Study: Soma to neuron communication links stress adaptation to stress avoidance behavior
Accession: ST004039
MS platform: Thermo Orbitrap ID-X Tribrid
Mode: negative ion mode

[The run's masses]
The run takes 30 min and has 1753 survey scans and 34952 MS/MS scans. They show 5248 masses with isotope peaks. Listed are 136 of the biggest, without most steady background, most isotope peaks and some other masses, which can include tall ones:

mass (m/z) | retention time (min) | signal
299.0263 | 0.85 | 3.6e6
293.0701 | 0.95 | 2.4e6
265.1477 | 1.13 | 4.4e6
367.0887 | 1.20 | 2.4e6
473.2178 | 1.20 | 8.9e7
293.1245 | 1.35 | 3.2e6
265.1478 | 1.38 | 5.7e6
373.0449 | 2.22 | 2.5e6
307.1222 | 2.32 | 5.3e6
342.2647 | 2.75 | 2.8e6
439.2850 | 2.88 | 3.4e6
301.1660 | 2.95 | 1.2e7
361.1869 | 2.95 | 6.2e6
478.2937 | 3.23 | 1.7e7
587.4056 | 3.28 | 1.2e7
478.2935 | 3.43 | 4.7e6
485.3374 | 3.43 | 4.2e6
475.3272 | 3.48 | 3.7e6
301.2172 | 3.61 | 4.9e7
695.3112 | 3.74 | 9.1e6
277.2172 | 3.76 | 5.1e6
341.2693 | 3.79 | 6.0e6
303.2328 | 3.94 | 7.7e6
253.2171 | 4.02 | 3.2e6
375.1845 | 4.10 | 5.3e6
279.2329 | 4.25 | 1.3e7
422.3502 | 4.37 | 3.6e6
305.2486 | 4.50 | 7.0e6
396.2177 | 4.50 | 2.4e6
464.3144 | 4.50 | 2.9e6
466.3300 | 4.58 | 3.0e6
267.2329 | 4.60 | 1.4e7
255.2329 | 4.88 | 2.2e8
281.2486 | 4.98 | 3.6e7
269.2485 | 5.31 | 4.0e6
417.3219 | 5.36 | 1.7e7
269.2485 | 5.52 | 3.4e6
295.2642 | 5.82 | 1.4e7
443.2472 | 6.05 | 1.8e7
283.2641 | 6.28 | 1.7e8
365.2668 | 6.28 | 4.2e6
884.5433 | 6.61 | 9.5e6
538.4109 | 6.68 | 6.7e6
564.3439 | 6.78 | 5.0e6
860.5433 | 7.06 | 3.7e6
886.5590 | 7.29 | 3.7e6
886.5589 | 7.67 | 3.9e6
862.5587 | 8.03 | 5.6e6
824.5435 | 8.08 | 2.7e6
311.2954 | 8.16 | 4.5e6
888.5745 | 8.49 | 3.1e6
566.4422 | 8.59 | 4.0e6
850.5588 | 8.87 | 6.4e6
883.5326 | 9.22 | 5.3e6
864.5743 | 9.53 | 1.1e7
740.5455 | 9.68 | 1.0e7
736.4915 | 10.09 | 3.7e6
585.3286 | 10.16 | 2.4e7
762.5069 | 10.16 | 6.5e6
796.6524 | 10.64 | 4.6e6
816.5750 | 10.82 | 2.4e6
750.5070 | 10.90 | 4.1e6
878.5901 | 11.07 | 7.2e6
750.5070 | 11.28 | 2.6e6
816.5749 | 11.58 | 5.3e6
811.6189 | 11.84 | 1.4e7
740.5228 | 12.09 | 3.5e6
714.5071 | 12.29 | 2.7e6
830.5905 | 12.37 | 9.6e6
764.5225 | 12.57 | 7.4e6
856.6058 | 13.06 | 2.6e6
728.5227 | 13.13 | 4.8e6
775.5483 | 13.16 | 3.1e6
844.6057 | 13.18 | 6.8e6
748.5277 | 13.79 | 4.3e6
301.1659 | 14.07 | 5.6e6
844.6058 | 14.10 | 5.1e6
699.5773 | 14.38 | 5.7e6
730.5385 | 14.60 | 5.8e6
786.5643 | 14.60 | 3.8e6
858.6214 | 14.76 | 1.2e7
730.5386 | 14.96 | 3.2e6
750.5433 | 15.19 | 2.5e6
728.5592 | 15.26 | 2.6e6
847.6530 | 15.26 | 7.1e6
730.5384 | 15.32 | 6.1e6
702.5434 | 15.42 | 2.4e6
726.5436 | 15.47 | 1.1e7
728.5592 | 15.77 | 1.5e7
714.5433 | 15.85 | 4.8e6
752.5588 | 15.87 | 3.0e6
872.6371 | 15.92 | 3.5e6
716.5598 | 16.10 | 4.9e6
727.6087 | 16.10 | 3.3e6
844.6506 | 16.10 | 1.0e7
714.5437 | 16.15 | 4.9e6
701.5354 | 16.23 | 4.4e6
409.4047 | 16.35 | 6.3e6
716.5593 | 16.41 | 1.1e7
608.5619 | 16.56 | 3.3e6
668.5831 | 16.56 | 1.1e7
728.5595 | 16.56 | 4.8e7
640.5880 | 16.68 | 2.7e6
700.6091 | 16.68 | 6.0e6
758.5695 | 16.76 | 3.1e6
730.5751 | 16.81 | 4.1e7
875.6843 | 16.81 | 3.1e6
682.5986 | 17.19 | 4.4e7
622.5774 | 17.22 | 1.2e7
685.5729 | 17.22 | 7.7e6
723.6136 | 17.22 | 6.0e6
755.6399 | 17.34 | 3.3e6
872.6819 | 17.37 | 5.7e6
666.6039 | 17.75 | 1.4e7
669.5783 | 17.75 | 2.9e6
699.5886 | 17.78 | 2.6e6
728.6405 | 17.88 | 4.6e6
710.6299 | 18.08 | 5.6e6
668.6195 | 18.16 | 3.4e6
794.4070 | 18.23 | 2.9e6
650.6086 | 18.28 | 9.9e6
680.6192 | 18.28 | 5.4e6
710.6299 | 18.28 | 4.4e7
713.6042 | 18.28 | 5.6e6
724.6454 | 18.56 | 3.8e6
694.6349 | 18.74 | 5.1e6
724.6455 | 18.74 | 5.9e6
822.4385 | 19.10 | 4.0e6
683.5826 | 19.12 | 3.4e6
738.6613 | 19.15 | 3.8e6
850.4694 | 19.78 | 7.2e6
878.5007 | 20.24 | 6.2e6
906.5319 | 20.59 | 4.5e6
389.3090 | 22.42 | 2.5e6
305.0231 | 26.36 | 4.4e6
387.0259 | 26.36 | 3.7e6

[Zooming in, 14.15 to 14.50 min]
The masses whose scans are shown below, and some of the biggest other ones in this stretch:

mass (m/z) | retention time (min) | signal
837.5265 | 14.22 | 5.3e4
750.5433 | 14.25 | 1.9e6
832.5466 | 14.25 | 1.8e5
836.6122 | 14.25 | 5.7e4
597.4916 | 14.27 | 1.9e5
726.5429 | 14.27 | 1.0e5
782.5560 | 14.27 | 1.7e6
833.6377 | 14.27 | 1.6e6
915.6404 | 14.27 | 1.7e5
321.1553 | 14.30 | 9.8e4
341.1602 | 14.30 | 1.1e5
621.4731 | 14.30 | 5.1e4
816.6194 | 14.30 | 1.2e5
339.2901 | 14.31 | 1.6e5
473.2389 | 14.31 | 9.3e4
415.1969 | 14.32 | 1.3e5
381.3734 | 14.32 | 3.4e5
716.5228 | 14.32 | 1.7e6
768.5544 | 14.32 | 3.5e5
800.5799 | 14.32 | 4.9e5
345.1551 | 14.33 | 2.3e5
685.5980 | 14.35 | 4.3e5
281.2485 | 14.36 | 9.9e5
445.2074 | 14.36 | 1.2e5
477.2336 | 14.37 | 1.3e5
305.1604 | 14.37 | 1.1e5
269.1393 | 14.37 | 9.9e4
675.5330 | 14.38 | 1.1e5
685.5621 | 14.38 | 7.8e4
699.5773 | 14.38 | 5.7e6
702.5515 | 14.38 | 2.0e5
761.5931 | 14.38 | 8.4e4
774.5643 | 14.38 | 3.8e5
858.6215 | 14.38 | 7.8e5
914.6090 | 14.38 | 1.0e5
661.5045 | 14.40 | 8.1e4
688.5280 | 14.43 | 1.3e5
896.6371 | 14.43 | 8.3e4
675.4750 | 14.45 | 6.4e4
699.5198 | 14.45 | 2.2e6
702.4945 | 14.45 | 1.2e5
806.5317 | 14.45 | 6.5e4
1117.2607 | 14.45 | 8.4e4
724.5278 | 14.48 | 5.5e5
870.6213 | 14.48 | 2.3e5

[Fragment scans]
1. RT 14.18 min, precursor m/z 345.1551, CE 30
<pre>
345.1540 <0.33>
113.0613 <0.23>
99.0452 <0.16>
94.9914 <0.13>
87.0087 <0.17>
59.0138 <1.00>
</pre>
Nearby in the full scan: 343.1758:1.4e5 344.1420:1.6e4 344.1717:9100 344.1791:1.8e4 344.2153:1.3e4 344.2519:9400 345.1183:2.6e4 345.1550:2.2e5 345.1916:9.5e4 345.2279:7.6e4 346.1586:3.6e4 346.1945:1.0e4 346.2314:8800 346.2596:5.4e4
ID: Ion formula C16H25O8-; adduct and structure open.
Annotated peaks: m/z 59.0138 C2H3O2-; m/z 87.0087 C3H3O3-; m/z 99.0452 C5H7O2-; m/z 113.0613 C6H9O2-; m/z 345.1540 precursor

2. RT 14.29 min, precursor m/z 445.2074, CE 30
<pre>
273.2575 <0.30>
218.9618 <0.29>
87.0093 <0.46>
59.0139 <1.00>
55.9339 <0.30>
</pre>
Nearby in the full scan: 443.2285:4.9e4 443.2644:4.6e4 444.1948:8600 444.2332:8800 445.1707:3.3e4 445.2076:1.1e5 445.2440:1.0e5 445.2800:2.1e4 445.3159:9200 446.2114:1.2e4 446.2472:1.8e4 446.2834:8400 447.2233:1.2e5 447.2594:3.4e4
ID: Best ion formula, uncertain: C21H33O10-. This scan alone may not settle the call. The spectrum may be mixed.
Annotated peaks: m/z 59.0139 C2H3O2-; m/z 87.0093 C3H3O3-

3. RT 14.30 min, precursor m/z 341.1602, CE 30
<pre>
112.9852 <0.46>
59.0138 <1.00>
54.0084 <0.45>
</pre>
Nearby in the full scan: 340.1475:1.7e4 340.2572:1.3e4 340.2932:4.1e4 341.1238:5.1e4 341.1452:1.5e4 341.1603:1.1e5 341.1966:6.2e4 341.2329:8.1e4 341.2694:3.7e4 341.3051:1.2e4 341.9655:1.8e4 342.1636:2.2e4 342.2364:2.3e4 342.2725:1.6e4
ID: Best ion formula, uncertain: C17H25O7-. The spectrum may be mixed.
Annotated peaks: m/z 59.0138 C2H3O2-

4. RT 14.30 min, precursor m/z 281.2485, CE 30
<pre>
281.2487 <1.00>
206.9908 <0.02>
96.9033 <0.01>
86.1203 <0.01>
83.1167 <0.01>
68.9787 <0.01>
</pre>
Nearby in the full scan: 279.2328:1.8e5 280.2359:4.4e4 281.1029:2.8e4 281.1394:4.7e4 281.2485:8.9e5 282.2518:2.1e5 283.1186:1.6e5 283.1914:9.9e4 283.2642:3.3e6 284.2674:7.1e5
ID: Ion formula C18H33O2-; adduct and structure open. May be an in-source fragment.

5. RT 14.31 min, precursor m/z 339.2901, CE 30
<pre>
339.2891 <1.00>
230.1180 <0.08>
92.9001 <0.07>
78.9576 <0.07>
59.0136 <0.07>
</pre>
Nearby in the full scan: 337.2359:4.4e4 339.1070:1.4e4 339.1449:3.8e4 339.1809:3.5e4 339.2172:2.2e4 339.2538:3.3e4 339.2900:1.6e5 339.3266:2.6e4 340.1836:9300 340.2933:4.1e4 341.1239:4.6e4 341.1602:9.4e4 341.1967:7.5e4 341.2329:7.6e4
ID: Best ion formula, uncertain: C21H39O3-. This scan alone may not settle the call. The spectrum may be mixed.

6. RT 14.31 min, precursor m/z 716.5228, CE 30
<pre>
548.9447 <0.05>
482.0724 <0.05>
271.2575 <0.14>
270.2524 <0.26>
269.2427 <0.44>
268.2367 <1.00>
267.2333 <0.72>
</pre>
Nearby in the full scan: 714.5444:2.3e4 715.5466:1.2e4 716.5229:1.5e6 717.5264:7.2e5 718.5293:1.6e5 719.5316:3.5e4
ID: Best ion formula, uncertain: C39H75NO8P-.

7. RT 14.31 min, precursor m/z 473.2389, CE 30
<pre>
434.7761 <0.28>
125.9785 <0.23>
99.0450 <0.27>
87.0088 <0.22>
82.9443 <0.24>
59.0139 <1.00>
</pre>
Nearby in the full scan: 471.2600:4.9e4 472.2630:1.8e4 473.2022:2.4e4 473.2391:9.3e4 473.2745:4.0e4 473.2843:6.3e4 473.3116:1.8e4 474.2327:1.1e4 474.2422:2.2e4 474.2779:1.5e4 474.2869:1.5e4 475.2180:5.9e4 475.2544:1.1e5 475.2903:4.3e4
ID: Best ion formula, uncertain: C23H37O10-. This scan alone may not settle the call. The spectrum may be mixed.
Annotated peaks: m/z 59.0139 C2H3O2-; m/z 87.0088 C3H3O3-; m/z 99.0450 C5H7O2-

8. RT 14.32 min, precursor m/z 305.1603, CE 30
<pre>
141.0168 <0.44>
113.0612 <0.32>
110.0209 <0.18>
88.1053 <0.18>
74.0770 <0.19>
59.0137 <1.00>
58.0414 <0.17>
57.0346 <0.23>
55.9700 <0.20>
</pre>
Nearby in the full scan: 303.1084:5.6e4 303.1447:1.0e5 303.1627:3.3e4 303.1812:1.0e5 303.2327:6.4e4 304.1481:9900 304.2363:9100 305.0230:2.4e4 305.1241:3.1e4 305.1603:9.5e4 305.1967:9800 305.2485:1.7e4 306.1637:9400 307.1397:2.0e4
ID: Ion formula C14H25O7-; adduct and structure open. This scan alone may not settle the call.
Annotated peaks: m/z 57.0346 C3H5O-; m/z 59.0137 C2H3O2-; m/z 113.0612 C6H9O2-

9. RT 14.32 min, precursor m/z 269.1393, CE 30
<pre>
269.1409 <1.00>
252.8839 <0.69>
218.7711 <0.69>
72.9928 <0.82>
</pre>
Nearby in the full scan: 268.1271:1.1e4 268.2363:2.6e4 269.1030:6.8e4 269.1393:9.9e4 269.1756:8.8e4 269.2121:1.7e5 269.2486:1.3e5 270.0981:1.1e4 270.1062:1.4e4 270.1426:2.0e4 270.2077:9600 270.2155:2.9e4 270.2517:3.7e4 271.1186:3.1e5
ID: Ion formula C14H21O5-; adduct and structure open. This scan alone may not settle the call. The spectrum may be mixed.

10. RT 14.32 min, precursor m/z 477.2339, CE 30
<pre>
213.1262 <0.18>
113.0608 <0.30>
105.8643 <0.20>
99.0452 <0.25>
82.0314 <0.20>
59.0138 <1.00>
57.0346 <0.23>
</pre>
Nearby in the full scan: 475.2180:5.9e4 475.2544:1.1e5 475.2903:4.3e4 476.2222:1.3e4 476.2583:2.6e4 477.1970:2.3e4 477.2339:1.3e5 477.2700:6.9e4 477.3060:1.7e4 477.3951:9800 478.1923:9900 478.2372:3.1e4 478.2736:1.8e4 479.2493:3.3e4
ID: Best ion formula, uncertain: C22H37O11-.
Annotated peaks: m/z 57.0346 C3H5O-; m/z 59.0138 C2H3O2-; m/z 99.0452 C5H7O2-; m/z 113.0608 C6H9O2-

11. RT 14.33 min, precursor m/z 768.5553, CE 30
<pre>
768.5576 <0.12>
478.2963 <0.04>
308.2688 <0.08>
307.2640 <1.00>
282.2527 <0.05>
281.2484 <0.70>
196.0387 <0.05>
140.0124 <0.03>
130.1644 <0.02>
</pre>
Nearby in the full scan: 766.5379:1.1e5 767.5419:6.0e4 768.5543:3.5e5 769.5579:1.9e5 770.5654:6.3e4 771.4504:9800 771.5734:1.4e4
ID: [M-H]- of PE 18:1_20:2, C43H80NO8P (rule-based lipid annotation).
Annotated peaks: m/z 196.0387 C5H11NO5P-; m/z 281.2484 C18H33O2-; m/z 307.2640 C20H35O2-; m/z 768.5576 precursor

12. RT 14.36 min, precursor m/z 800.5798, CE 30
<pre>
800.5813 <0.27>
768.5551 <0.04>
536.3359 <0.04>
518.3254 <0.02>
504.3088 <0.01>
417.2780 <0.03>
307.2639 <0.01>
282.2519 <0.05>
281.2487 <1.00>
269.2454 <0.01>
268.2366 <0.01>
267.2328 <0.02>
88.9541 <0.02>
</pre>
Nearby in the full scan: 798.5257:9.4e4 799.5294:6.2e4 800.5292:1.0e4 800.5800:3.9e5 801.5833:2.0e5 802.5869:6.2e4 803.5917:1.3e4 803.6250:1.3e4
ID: C44H83NO9P-; most likely C44H84NO9P as [M-H]-. No structure assigned. Class: Glycerophospholipids.
Annotated peaks: m/z 281.2487 C18H33O2-; m/z 536.3359 C26H51NO8P-; m/z 768.5551 C43H79NO8P- loss of CH4O; m/z 800.5813 precursor

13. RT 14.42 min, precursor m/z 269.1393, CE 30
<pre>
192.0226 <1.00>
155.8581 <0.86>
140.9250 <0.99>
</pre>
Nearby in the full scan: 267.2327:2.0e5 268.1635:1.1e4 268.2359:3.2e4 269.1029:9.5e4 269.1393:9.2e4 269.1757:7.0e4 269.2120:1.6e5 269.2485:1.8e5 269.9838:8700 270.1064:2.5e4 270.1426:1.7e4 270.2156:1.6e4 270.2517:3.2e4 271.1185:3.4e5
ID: Best ion formula, uncertain: C14H21O5-. This scan alone may not settle the call. The spectrum may be mixed.

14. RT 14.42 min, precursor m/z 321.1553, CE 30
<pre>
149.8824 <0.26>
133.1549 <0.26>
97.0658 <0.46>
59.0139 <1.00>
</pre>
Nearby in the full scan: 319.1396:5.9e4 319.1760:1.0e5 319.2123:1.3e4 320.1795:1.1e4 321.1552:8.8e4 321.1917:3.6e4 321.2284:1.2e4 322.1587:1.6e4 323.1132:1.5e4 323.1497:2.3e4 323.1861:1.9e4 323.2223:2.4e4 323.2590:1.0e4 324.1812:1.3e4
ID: Best ion formula, uncertain: C14H25O8-.
Annotated peaks: m/z 59.0139 C2H3O2-; m/z 97.0658 C6H9O-

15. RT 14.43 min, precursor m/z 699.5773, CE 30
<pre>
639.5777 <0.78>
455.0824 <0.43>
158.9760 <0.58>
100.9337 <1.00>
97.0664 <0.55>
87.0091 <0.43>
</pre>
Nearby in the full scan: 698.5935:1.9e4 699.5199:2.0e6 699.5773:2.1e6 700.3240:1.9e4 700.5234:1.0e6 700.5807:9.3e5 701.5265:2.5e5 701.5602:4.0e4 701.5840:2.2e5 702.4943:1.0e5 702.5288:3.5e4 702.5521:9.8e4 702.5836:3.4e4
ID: Reads as inorganic or metal-containing ion.

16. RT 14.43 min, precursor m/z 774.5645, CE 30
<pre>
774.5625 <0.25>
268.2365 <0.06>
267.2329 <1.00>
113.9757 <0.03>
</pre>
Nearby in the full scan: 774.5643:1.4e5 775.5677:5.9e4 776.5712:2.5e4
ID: Best ion formula, uncertain: C42H81NO9P-.
Annotated peaks: m/z 267.2329 C17H31O2-; m/z 774.5625 precursor

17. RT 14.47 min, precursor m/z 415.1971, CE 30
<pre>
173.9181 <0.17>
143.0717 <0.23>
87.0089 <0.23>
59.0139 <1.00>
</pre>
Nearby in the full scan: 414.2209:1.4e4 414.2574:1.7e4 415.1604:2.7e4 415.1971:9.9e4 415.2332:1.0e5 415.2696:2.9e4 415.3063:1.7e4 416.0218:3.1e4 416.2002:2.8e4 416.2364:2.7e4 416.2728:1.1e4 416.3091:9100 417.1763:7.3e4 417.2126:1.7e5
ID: Best ion formula, uncertain: C20H31O9-. The spectrum may be mixed.
Annotated peaks: m/z 59.0139 C2H3O2-; m/z 87.0089 C3H3O3-; m/z 143.0717 C7H11O3-

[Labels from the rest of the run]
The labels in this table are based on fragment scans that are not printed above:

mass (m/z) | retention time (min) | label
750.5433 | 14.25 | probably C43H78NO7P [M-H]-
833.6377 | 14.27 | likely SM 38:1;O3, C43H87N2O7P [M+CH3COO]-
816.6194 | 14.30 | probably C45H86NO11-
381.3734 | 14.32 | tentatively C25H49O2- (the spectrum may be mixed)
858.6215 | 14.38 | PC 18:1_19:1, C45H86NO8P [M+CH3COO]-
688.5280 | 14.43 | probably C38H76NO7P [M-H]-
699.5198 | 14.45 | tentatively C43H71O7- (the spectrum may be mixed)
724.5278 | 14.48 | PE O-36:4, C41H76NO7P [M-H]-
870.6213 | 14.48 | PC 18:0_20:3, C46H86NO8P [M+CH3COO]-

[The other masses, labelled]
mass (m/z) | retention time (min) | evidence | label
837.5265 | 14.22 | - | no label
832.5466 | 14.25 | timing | probably [M-H+CH3COONa]- of the molecule that gives 750.5433 (C43H78NO7P)
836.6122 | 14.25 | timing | probably [M+NO3]- of the molecule that gives 833.6377 (likely SM 38:1;O3)
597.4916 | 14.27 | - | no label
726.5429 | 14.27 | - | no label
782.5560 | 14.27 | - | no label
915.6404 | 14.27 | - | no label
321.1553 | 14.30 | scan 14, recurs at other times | tentatively C14H25O8- (perhaps background, or a peak's tail)
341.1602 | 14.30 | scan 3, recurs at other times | tentatively C17H25O7- (the spectrum may be mixed) (perhaps background, or a peak's tail)
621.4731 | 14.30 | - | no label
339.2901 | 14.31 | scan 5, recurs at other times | tentatively C21H39O3- (the spectrum may be mixed) (perhaps background, or a peak's tail)
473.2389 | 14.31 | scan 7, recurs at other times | tentatively C23H37O10- (the spectrum may be mixed) (perhaps background, or a peak's tail)
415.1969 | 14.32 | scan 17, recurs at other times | tentatively C20H31O9- (the spectrum may be mixed) (perhaps background, or a peak's tail)
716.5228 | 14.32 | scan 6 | tentatively C39H75NO8P-
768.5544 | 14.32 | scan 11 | PE 18:1_20:2, C43H80NO8P [M-H]-
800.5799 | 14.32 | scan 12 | probably C44H84NO9P [M-H]-
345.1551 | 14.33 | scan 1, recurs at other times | C16H25O8- (perhaps background, or a peak's tail)
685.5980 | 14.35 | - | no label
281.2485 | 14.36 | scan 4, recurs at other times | probably C18H33O2- (perhaps background, or a peak's tail)
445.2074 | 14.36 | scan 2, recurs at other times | tentatively C21H33O10- (the spectrum may be mixed) (perhaps background, or a peak's tail)
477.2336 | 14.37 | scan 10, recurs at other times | tentatively C22H37O11- (perhaps background, or a peak's tail)
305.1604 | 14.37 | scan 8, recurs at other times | probably C14H25O7- (perhaps background, or a peak's tail)
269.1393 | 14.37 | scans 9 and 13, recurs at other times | probably C14H21O5- (the spectrum may be mixed) (perhaps background, or a peak's tail)
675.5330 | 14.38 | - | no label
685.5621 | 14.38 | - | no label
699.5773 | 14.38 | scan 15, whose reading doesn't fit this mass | no label
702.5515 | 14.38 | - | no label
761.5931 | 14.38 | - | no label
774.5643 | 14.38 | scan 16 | tentatively C42H81NO9P-
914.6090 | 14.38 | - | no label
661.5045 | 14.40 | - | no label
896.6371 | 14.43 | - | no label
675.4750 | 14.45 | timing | probably [M+Cl]- of the molecule that gives 699.5198 (tentatively C41H68O5)
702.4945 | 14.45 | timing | probably [M+NO3]- of the molecule that gives 699.5198 (tentatively C41H68O5)
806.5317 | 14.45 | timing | probably [M-H+CH3COONa]- of the molecule that gives 724.5278 (PE O-36:4)
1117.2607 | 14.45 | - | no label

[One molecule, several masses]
- At 14.25 min, 2 masses probably come from one molecule, C43H78NO7P: 750.5433 [M-H]- and 832.5466 [M-H+CH3COONa]-.
- At 14.27 min, 2 masses probably come from one molecule, likely SM 38:1;O3 (C43H87N2O7P): 833.6377 [M+CH3COO]- and 836.6122 [M+NO3]-.
- At 14.45 min, 3 masses probably come from one molecule, C41H68O5: 699.5198 [M+CH3COO]-, 675.4750 [M+Cl]- and 702.4945 [M+NO3]-.
- At 14.48 min, 2 masses probably come from one molecule, PE O-36:4 (C41H76NO7P): 724.5278 [M-H]- and 806.5317 [M-H+CH3COONa]-.